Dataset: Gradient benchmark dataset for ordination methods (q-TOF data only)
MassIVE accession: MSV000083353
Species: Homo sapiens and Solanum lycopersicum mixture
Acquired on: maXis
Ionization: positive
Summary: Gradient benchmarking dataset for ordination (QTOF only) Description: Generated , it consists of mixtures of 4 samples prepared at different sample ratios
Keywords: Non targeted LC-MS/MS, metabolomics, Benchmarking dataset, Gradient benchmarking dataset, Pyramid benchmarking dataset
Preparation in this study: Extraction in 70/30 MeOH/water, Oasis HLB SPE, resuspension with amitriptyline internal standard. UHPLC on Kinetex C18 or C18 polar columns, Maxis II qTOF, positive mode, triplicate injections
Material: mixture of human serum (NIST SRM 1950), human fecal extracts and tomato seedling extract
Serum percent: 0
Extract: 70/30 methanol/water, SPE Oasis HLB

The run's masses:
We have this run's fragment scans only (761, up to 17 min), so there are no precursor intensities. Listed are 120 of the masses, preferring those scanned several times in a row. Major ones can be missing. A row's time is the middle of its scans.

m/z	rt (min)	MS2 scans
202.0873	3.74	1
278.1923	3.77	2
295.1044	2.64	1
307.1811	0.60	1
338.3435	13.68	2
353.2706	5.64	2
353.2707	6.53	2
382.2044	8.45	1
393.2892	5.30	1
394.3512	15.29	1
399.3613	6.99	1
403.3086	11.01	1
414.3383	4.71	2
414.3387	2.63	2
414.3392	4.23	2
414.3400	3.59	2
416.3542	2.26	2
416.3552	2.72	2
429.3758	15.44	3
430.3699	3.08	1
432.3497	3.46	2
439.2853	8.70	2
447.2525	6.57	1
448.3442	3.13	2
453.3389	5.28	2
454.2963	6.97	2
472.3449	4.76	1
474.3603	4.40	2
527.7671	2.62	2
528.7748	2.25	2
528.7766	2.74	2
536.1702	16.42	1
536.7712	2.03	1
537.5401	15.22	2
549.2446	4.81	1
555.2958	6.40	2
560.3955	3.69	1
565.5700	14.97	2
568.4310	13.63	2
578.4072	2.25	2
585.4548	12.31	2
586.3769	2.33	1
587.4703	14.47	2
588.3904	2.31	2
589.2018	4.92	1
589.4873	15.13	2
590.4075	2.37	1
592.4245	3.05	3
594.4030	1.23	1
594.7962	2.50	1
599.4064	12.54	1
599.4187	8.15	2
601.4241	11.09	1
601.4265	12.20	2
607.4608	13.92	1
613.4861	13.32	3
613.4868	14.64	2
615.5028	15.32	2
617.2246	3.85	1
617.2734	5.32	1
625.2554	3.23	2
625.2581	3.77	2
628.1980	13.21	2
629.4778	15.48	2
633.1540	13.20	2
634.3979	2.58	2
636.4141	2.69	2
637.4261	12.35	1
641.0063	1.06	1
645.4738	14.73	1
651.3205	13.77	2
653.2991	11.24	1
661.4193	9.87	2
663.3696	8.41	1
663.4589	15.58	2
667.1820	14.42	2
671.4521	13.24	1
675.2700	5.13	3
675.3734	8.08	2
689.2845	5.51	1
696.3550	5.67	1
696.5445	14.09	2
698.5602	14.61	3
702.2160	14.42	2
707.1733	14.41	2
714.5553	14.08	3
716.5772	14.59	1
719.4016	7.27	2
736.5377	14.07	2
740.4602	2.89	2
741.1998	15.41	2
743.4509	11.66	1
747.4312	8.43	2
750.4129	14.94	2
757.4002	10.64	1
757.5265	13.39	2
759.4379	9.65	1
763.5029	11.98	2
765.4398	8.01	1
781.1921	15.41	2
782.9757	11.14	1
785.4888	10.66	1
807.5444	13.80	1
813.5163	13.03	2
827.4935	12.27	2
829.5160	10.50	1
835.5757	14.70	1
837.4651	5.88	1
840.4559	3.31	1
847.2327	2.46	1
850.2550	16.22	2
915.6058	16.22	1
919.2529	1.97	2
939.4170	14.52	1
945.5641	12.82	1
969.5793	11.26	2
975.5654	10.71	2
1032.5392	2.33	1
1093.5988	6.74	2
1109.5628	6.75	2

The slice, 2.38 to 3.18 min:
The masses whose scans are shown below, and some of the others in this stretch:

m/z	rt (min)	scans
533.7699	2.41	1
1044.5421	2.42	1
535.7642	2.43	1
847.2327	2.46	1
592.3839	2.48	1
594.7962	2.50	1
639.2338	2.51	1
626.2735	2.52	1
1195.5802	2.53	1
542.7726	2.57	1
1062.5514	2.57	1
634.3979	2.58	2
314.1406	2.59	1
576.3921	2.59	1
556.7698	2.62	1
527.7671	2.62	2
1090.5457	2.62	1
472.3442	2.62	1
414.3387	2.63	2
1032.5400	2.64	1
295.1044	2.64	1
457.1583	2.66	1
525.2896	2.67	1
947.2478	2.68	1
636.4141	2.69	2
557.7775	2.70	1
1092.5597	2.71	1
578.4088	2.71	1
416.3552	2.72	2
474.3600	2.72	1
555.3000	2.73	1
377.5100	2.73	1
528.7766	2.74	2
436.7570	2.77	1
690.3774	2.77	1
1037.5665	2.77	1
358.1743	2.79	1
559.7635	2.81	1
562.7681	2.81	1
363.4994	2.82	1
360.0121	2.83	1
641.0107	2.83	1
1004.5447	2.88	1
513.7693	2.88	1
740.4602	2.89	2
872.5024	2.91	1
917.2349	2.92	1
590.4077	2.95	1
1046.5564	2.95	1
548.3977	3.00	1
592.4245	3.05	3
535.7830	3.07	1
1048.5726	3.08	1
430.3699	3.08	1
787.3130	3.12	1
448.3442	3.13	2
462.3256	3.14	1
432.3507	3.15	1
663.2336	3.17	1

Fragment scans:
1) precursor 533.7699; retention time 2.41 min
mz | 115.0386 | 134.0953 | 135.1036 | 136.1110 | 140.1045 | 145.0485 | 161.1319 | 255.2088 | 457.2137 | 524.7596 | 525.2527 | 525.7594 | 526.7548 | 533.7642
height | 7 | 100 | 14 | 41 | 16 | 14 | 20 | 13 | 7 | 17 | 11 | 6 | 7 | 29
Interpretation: Fragments with one fitting formula: 161.1319 C12H17+, 136.1110 C9H14N+, 134.0953 C9H12N+, 115.0386 C5H7O3+.

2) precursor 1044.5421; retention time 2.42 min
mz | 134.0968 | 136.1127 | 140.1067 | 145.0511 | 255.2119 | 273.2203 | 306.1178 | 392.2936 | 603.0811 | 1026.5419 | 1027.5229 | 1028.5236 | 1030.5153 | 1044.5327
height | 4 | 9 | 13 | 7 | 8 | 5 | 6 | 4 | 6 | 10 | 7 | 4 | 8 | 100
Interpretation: Fragments with one fitting formula: 134.0968 C9H12N+.

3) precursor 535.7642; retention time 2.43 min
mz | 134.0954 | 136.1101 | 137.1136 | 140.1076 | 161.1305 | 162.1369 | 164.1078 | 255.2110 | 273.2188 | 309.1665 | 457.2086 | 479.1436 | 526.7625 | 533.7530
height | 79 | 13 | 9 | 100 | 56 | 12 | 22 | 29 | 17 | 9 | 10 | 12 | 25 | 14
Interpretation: Fragments with one fitting formula: 140.1076 C8H14NO+, 134.0954 C9H12N+.

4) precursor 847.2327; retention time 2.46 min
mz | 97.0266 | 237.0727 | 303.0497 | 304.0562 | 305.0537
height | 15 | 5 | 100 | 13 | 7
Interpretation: [M+H]+ of C39H42O21; a weak lead is CC1OC(OCC2OC(Oc3c(-c4ccc(O)c(O)c4)oc4cc(O)cc(O)c4c3=O)C(OC3OCC(O)(COC(=O)c4ccccc4)C3O)C(O)C2O)C(O)C(O)C1O or something close to it. Class: Flavonoids.
Peaks:
- 304.0562 C15H12O7+•
- 303.0497 C15H11O7+
Structure candidates for C39H42O21 [M+H]+, most likely first:
- 42% CC1OC(OCC2OC(Oc3c(-c4ccc(O)c(O)c4)oc4cc(O)cc(O)c4c3=O)C(OC3OCC(O)(COC(=O)c4ccccc4)C3O)C(O)C2O)C(O)C(O)C1O
- 58% none of these

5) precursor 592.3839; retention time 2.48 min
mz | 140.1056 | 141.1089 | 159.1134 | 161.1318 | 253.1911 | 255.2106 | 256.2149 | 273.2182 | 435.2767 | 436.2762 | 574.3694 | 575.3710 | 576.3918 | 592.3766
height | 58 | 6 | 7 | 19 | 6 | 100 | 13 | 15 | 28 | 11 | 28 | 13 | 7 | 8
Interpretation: C33H54NO8+; most likely C33H53NO8 as [M+H]+. No structure assigned. Class: Steroids and steroid derivatives.
Peaks:
- 592.3766 precursor
- 574.3694 C33H52NO7+ loss of H2O
- 255.2106 C19H27+
- 161.1318 C12H17+
- 140.1056 C8H14NO+
Structure candidates for C33H53NO8 [M+H]+, most likely first:
- 11% CC1CNC2(OC3CC4C5CCC6CC(OC7OC(CO)C(O)C(O)C7O)CCC6(C)C5CCC4(C)C3C2C)C(=O)C1 (in silico)
- 4% CC1CN=C(C(C)C2CCC3C4CC(O)C5CC(OC6OC(CO)C(O)C(O)C6O)CCC5(C)C4CCC23C)CC1=O (in silico)
- 85% none of these

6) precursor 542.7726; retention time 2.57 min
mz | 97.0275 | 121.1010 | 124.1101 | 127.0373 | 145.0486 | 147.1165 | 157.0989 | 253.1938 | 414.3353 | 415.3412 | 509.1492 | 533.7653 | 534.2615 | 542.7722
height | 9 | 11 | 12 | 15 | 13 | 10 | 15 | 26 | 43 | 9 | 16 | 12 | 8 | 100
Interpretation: Fragments with one fitting formula: 147.1165 C11H15+, 121.1010 C9H13+.

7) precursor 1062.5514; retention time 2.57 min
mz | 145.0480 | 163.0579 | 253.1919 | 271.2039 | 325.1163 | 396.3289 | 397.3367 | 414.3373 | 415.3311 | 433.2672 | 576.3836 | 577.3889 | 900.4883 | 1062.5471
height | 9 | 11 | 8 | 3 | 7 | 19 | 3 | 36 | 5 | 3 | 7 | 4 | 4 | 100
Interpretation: Best ion formula, uncertain: C51H84NO22+. A better scan would help confirm this.

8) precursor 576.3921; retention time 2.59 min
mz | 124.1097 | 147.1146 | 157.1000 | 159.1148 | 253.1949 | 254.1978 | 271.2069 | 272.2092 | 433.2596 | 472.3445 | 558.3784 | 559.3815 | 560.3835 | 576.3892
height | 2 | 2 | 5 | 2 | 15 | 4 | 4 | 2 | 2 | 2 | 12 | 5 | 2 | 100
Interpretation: Best ion formula, uncertain: C33H54NO7+. A better scan would help confirm this.
Peaks:
- 576.3892 precursor
- 558.3784 C33H52NO6+ loss of H2O
- 433.2596 C25H37O6+
- 253.1949 C19H25+
- 157.1000 C12H13+
Structure candidates, most likely first:
- 15% 3beta-{O-glucopyranosyloxy}-22alphaN-spirosol-5-ene, CC1CCC2(NC1)OC1CC3C4CC=C5CC(OC6OC(CO)C(O)C(O)C6O)CCC5(C)C4CCC3(C)C1C2C as [M+H]+
- 8% CC1CCC2(OC1)OC1CC3C4CC=C5CC(OC6OC(CO)C(O)C(O)C6N)CCC5(C)C4CCC3(C)C1C2C as [M+H]+
- 7% CC1CCC2(OC1)OC1CC3C4CC=C5CC(OC6OC7COC(C7O)C6O)CCC5(C)C4CCC3(C)C1C2C as [M+NH4]+
- 70% none of these

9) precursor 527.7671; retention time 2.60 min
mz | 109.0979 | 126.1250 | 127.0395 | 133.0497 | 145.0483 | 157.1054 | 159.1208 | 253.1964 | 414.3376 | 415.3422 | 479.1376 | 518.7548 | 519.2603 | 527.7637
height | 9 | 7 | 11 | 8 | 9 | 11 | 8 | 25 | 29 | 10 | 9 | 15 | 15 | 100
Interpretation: Fragments with one fitting formula: 127.0395 C6H7O3+.

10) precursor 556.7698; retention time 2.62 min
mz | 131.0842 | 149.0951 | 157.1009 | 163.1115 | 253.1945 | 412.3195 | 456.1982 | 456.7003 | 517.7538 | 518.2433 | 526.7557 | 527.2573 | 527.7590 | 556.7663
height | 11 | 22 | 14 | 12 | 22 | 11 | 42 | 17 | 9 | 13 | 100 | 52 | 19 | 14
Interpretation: Neutral losses: CH2O to 526.7557. Fragments with one fitting formula: 157.1009 C12H13+.

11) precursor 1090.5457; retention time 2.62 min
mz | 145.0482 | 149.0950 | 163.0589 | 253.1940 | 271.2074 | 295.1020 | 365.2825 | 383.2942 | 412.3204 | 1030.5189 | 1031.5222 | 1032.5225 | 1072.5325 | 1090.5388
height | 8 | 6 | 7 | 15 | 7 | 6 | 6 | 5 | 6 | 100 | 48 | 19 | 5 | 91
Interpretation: C52H84NO23+; most likely C52H83NO23 as [M+H]+. No structure assigned.
Peaks:
- 1090.5388 precursor
- 1072.5325 C52H82NO22+ loss of H2O
- 1030.5189 C50H80NO21+ loss of C2H4O2
- 412.3204 C27H42NO2+
- 383.2942 C26H39O2+
- 365.2825 C26H37O+
- 295.1020 C11H19O9+
- 253.1940 C19H25+
- 163.0589 C6H11O5+
- 149.0950 C10H13O+
- 145.0482 C6H9O4+
Structure candidates for C52H83NO23 [M+H]+, most likely first:
- 20% CC(=O)OC1CC(C)CNC12OC1CC3C4CC=C5CC(OC6OC(CO)C(OC7OC(CO)C(O)C(OC8OCC(O)C(O)C8O)C7OC7OC(CO)C(O)C(O)C7O)C(O)C6O)CCC5(C)C4CCC3(C)C1C2C (in silico)
- 80% none of these

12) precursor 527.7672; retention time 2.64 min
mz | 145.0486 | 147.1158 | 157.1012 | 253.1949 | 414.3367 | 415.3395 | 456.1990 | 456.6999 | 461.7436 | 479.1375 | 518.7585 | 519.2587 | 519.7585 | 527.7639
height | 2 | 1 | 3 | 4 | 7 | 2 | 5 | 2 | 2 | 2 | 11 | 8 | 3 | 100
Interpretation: Fragments with one fitting formula: 157.1012 C12H13+, 147.1158 C11H15+.

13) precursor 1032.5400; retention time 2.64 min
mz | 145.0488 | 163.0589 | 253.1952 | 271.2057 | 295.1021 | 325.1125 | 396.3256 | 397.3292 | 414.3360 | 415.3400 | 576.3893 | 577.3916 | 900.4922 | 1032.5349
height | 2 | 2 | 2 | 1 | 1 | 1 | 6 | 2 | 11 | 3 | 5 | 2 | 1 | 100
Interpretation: C50H82NO21+; most likely C50H81NO21 as [M+H]+. No structure assigned. Class: Steroids and steroid derivatives.
Peaks:
- 1032.5349 precursor
- 900.4922 C45H74NO17+
- 576.3893 C33H54NO7+
- 414.3360 C27H44NO2+
- 396.3256 C27H42NO+
- 325.1125 C12H21O10+
- 295.1021 C11H19O9+
- 271.2057 C19H27O+
- 253.1952 C19H25+
- 163.0589 C6H11O5+
- 145.0488 C6H9O4+
Structure candidates for C50H81NO21 [M+H]+, most likely first:
- 29% Dehydrotomatine, CC1CCC2(NC1)OC1CC3C4CC=C5CC(OC6OC(CO)C(OC7OC(CO)C(O)C(OC8OCC(O)C(O)C8O)C7OC7OC(CO)C(O)C(O)C7O)C(O)C6O)CCC5(C)C4CCC3(C)C1C2C
- 9% CC1CCC2(C)C(=NC1)OC1CC3C4CCC5CC(OC6OC(CO)C(OC7OC(CO)C(O)C(OC8OCC(O)C(O)C8O)C7OC7OC(CO)C(O)C(O)C7O)C(O)C6O)CCC5(C)C4CCC3(C)C12
- 6% CC1CC(O)C2C(C)C3C(CC4C5CC=C6CC(OC7OC(CO)C(OC8OC(CO)C(O)C(OC9OCC(O)C(O)C9O)C8OC8OC(CO)C(O)C(O)C8O)C(O)C7O)CCC6(C)C5CCC43C)N2C1
- 56% none of these

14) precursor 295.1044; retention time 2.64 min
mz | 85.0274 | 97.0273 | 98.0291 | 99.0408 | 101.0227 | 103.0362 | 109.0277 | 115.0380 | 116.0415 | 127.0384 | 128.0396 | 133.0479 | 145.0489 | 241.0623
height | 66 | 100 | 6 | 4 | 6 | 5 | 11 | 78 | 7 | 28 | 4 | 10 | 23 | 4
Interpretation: Composition C11H19O9+; not identified further.
Peaks:
- 145.0489 C6H9O4+
- 127.0384 C6H7O3+
- 115.0380 C5H7O3+
- 109.0277 C6H5O2+
- 101.0227 C4H5O3+
- 97.0273 C5H5O2+
- 85.0274 C4H5O2+

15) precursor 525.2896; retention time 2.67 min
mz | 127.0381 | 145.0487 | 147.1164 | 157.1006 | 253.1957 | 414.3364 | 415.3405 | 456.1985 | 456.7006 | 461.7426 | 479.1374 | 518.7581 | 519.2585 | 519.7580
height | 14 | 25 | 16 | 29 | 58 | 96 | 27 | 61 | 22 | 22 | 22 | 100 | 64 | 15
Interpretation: Fragments with one fitting formula: 157.1006 C12H13+, 147.1164 C11H15+.

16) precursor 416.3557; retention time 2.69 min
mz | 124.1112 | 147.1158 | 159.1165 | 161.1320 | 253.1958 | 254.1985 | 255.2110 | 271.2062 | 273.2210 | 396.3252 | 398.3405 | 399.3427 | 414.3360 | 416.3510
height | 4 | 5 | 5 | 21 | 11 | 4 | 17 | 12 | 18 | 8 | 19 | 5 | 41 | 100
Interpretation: Tentatively Tomatidine, CC1CCC2(NC1)OC1CC3C4CCC5CC(O)CCC5(C)C4CCC3(C)C1C2C (C27H45NO2, [M+H]+).
Peaks:
- 416.3510 precursor
- 398.3405 C27H44NO+ loss of H2O
- 273.2210 C19H29O+
- 271.2062 C19H27O+
- 255.2110 C19H27+
- 161.1320 C12H17+
- 159.1165 C12H15+
- 147.1158 C11H15+
- 124.1112 C8H14N+
Structure candidates for C27H45NO2 [M+H]+, most likely first:
- 56% Tomatidine, CC1CCC2(NC1)OC1CC3C4CCC5CC(O)CCC5(C)C4CCC3(C)C1C2C
- 5% COC1CCC2C(CCC3C2CCC2(C)C3CC3OC4(CCC(C)CN4)C(C)C32)C1
- 5% CC1=C(CCC(C)CN)OC2CC3C4CCC5CC(O)CCC5(C)C4CCC3(C)C12
- 34% none of these

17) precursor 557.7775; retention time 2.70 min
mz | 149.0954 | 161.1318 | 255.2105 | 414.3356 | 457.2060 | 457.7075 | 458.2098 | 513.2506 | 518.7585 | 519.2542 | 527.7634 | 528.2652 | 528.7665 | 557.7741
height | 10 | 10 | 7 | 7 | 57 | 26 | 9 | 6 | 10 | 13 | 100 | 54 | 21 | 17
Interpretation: Neutral losses: CH2O to 527.7634. Fragments with one fitting formula: 161.1318 C12H17+.

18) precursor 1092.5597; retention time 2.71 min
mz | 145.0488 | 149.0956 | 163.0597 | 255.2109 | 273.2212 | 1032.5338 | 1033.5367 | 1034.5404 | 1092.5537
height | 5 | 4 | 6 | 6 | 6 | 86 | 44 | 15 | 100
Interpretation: Best ion formula, uncertain: C52H86NO23+.
Peaks:
- 1092.5537 precursor
- 1033.5367 C50H83NO21+•
- 1032.5338 C50H82NO21+ loss of C2H4O2
- 273.2212 C19H29O+
- 255.2109 C19H27+
- 163.0597 C6H11O5+
- 149.0956 C10H13O+
- 145.0488 C6H9O4+
Structure candidates for C52H85NO23 [M+H]+, most likely first:
- 40% CC(=O)OC1CC(C)CNC12OC1CC3C4CCC5CC(OC6OC(CO)C(OC7OC(CO)C(O)C(OC8OCC(O)C(O)C8O)C7OC7OC(CO)C(O)C(O)C7O)C(O)C6O)CCC5(C)C4CCC3(C)C1C2C
- 60% none of these

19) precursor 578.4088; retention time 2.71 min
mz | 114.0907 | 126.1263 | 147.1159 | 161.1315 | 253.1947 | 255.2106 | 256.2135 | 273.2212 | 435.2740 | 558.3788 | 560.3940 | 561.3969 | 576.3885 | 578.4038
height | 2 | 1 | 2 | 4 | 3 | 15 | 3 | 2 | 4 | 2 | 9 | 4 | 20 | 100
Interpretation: C33H56NO7+; most likely C33H55NO7 as [M+H]+. No structure assigned.
Peaks:
- 578.4038 precursor
- 560.3940 C33H54NO6+ loss of H2O
- 435.2740 C25H39O6+
- 273.2212 C19H29O+
- 255.2106 C19H27+
- 253.1947 C19H25+
- 161.1315 C12H17+
- 147.1159 C11H15+
- 126.1263 C8H16N+
- 114.0907 C6H12NO+
Structure candidates for C33H55NO7 [M+H]+, most likely first:
- 47% CC1CCC2(NC1)OC1CC3C4CCC5CC(OC6OC(CO)C(O)C(O)C6O)CCC5(C)C4CCC3(C)C1C2C
- 19% Capsicastrine, CC1CCC(C(C)C2C(O)CC3C4CC=C5CC(OC6OC(CO)C(O)C(O)C6O)CCC5(C)C4CCC32C)NC1
- 34% none of these

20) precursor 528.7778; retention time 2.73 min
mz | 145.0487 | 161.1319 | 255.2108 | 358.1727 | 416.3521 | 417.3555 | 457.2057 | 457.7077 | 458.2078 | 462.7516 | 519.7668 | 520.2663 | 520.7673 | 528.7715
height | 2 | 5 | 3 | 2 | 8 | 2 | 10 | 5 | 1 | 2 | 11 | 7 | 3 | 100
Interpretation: Fragments with one fitting formula: 161.1319 C12H17+.

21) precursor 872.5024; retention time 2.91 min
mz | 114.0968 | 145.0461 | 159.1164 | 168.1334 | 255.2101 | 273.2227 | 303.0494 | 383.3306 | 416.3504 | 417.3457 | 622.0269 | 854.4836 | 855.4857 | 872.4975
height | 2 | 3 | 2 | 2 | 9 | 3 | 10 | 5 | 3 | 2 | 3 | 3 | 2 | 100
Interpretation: Best ion formula, uncertain: C44H74NO16+. Class: Steroids and steroid derivatives.
Peaks:
- 872.4975 precursor
- 854.4836 C44H72NO15+ loss of H2O
- 416.3504 C27H46NO2+
- 383.3306 C27H43O+
- 303.0494 C15H11O7+
- 255.2101 C19H27+
- 159.1164 C12H15+

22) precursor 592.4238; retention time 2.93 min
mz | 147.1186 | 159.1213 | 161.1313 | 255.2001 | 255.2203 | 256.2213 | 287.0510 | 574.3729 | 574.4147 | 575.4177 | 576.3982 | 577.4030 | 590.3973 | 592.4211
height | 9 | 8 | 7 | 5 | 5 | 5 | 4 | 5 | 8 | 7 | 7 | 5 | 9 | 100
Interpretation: Best ion formula, uncertain: C34H58NO7+. A better scan would help confirm this.

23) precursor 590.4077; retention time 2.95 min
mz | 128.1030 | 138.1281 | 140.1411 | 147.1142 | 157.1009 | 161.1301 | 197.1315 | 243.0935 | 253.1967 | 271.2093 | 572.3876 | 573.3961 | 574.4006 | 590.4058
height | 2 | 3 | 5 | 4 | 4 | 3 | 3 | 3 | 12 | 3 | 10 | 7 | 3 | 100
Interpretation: Best ion formula, uncertain: C34H56NO7+. A better scan would help confirm this.

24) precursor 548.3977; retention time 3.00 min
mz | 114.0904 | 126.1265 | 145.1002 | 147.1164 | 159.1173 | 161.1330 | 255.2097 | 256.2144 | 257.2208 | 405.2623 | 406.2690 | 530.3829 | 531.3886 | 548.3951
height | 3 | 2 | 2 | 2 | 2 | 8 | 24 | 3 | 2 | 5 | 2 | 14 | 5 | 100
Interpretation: C32H54NO6+; most likely C32H53NO6 as [M+H]+. No structure assigned. Class: Steroids and steroid derivatives.
Peaks:
- 548.3951 precursor
- 530.3829 C32H52NO5+ loss of H2O
- 405.2623 C24H37O5+
- 255.2097 C19H27+
- 161.1330 C12H17+
- 159.1173 C12H15+
- 147.1164 C11H15+
- 145.1002 C11H13+
- 126.1265 C8H16N+
- 114.0904 C6H12NO+
Structure candidates for C32H53NO6 [M+H]+, most likely first:
- 19% CC1CCC2(NC1)OC1CC3C4CCC5CC(OC6OCC(O)C(O)C6O)CCC5(C)C4CCC3(C)C1C2C (in silico)
- 81% none of these

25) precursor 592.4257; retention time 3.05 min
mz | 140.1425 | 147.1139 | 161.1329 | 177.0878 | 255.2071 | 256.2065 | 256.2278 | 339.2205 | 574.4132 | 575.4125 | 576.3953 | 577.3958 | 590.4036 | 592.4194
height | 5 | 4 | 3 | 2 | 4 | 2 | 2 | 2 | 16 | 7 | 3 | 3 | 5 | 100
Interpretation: Best ion formula, uncertain: C34H58NO7+. A better scan would help confirm this.

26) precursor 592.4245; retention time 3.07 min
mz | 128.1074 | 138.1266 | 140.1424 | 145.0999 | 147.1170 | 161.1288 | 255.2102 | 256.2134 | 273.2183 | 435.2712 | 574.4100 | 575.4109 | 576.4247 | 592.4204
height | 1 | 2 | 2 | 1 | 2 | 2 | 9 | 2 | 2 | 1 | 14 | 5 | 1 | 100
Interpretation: C34H58NO7+; most likely C34H57NO7 as [M+H]+. No structure assigned. Class: Steroids and steroid derivatives.
Peaks:
- 592.4204 precursor
- 574.4100 C34H56NO6+ loss of H2O
- 435.2712 C25H39O6+
- 255.2102 C19H27+
- 147.1170 C11H15+
- 145.0999 C11H13+
- 140.1424 C9H18N+
- 138.1266 C9H16N+
- 128.1074 C7H14NO+
Structure candidates for C34H57NO7 [M+H]+, most likely first:
- 18% CC1CCC2(OC3CC4C5CCC6CC(OC7OC(CO)C(O)C(O)C7O)CCC6(C)C5CCC4(C)C3C2C)N(C)C1 (in silico)
- 82% none of these

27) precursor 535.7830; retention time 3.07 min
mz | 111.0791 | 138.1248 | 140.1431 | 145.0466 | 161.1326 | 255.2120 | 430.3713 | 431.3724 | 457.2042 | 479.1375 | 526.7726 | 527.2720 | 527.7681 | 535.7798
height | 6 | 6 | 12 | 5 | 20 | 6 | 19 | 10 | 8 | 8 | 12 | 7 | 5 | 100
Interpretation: Fragments with one fitting formula: 161.1326 C12H17+, 140.1431 C9H18N+.

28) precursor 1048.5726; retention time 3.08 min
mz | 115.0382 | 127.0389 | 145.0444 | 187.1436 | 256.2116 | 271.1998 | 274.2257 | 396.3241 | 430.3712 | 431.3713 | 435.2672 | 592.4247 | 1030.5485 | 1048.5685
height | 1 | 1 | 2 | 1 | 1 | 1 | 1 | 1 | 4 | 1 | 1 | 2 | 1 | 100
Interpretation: Best ion formula, uncertain: C51H86NO21+. A better scan would help confirm this.

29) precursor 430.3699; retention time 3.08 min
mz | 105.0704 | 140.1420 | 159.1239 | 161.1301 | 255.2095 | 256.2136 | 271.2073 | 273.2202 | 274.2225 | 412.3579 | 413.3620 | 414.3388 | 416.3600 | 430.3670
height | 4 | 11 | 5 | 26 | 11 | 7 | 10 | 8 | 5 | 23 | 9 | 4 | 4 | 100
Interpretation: Best ion formula, uncertain: C28H48NO2+. A better scan would help confirm this.

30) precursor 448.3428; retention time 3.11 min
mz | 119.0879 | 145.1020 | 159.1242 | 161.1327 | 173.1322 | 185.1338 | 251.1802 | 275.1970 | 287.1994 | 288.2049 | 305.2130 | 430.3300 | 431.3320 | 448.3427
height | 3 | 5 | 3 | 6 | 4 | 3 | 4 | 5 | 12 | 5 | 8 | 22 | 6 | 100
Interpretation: Best ion formula, uncertain: C27H46NO4+. A better scan would help confirm this.
Peaks:
- 448.3427 precursor
- 430.3300 C27H44NO3+ loss of H2O
- 287.1994 C19H27O2+
- 173.1322 C13H17+
- 161.1327 C12H17+

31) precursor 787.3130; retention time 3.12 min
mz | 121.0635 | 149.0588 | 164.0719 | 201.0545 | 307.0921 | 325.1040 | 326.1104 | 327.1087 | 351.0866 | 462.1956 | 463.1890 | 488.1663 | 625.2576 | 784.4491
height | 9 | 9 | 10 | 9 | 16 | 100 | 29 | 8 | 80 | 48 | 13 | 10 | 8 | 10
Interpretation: C42H47N2O13+; most likely C42H46N2O13 as [M+H]+. No structure assigned.
Peaks:
- 462.1956 C20H32NO11+
- 326.1104 C14H18N2O7+•
- 325.1040 C14H17N2O7+
- 307.0921 C14H15N2O6+
- 201.0545 C12H9O3+
- 149.0588 C9H9O2+
- 121.0635 C8H9O+

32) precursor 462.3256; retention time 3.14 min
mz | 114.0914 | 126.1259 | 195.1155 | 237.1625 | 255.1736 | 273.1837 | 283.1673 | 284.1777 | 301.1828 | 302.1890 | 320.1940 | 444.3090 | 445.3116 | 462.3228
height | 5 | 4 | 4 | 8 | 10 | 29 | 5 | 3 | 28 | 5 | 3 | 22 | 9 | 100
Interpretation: C27H44NO5+; most likely C27H43NO5 as [M+H]+. No structure assigned.
Peaks:
- 462.3228 precursor
- 444.3090 C27H42NO4+ loss of H2O
- 284.1777 C19H24O2+•
- 273.1837 C18H25O2+
- 255.1736 C18H23O+
- 237.1625 C18H21+
- 195.1155 C15H15+
- 114.0914 C6H12NO+
Structure candidates for C27H43NO5 [M+H]+, most likely first:
- 6% CC1CCC2(NC1)OC1CC3C4COC(=O)C5CC(O)C(O)CC5(C)C4CCC3(C)C1C2C
- 5% CC1CCC2(NC1)OC1CC3C4CCC5CC(O)C(O)CC5(C(=O)O)C4CCC3(C)C1C2C (in silico)
- 89% none of these

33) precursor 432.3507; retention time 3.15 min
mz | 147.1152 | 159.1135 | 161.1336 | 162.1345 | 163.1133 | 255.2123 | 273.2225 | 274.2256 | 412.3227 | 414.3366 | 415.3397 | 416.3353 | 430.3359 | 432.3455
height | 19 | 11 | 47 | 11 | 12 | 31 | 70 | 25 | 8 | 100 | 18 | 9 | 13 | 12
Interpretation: Composition C27H46NO3+; not identified further. A better scan would help confirm this.

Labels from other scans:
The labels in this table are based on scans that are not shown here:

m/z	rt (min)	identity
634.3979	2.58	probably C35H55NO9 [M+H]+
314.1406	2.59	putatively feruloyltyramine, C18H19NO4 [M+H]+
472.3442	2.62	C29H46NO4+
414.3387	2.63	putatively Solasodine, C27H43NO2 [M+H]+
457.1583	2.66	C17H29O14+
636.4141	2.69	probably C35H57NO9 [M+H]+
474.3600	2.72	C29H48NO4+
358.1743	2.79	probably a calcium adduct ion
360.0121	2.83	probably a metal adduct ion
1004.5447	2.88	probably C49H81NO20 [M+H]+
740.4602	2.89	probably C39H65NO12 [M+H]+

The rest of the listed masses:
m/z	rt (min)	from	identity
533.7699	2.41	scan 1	no label
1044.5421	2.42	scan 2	no label
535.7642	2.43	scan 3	no label
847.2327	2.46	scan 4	tentatively CC1OC(OCC2OC(Oc3c(-c4ccc(O)c(O)c4)oc4cc(O)cc(O)c4c3=O)C(OC3OCC(O)(COC(=O)c4ccccc4)C3O)C(O)C2O)C(O)C(O)C1O or an isomer, C39H42O21 [M+H]+
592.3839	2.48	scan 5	probably C33H53NO8 [M+H]+
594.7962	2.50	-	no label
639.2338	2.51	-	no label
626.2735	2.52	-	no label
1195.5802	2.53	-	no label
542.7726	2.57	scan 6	no label
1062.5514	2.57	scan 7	tentatively C51H84NO22+
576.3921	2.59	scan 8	tentatively C33H54NO7+
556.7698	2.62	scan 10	no label
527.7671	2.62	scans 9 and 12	no label
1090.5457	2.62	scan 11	probably C52H83NO23 [M+H]+
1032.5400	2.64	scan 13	probably C50H81NO21 [M+H]+
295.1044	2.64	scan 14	C11H19O9+
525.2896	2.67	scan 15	no label
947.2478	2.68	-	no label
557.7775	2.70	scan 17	no label
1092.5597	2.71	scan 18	tentatively C52H86NO23+
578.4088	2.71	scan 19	probably C33H55NO7 [M+H]+
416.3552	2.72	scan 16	tentatively Tomatidine, C27H45NO2 [M+H]+
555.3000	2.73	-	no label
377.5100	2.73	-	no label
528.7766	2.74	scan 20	no label
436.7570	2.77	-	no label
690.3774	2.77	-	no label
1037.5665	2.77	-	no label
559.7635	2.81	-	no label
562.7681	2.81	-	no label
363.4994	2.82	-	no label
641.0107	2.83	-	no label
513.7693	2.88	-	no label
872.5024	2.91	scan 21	tentatively C44H74NO16+
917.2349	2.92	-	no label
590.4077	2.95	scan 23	tentatively C34H56NO7+
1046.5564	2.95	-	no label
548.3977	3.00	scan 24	probably C32H53NO6 [M+H]+
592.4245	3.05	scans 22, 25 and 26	probably C34H57NO7 [M+H]+
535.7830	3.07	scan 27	no label
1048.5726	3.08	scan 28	tentatively C51H86NO21+
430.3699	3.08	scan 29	tentatively C28H48NO2+
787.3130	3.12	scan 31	probably C42H46N2O13 [M+H]+
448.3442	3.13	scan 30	tentatively C27H46NO4+
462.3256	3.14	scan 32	probably C27H43NO5 [M+H]+
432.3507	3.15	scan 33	probably C27H46NO3+
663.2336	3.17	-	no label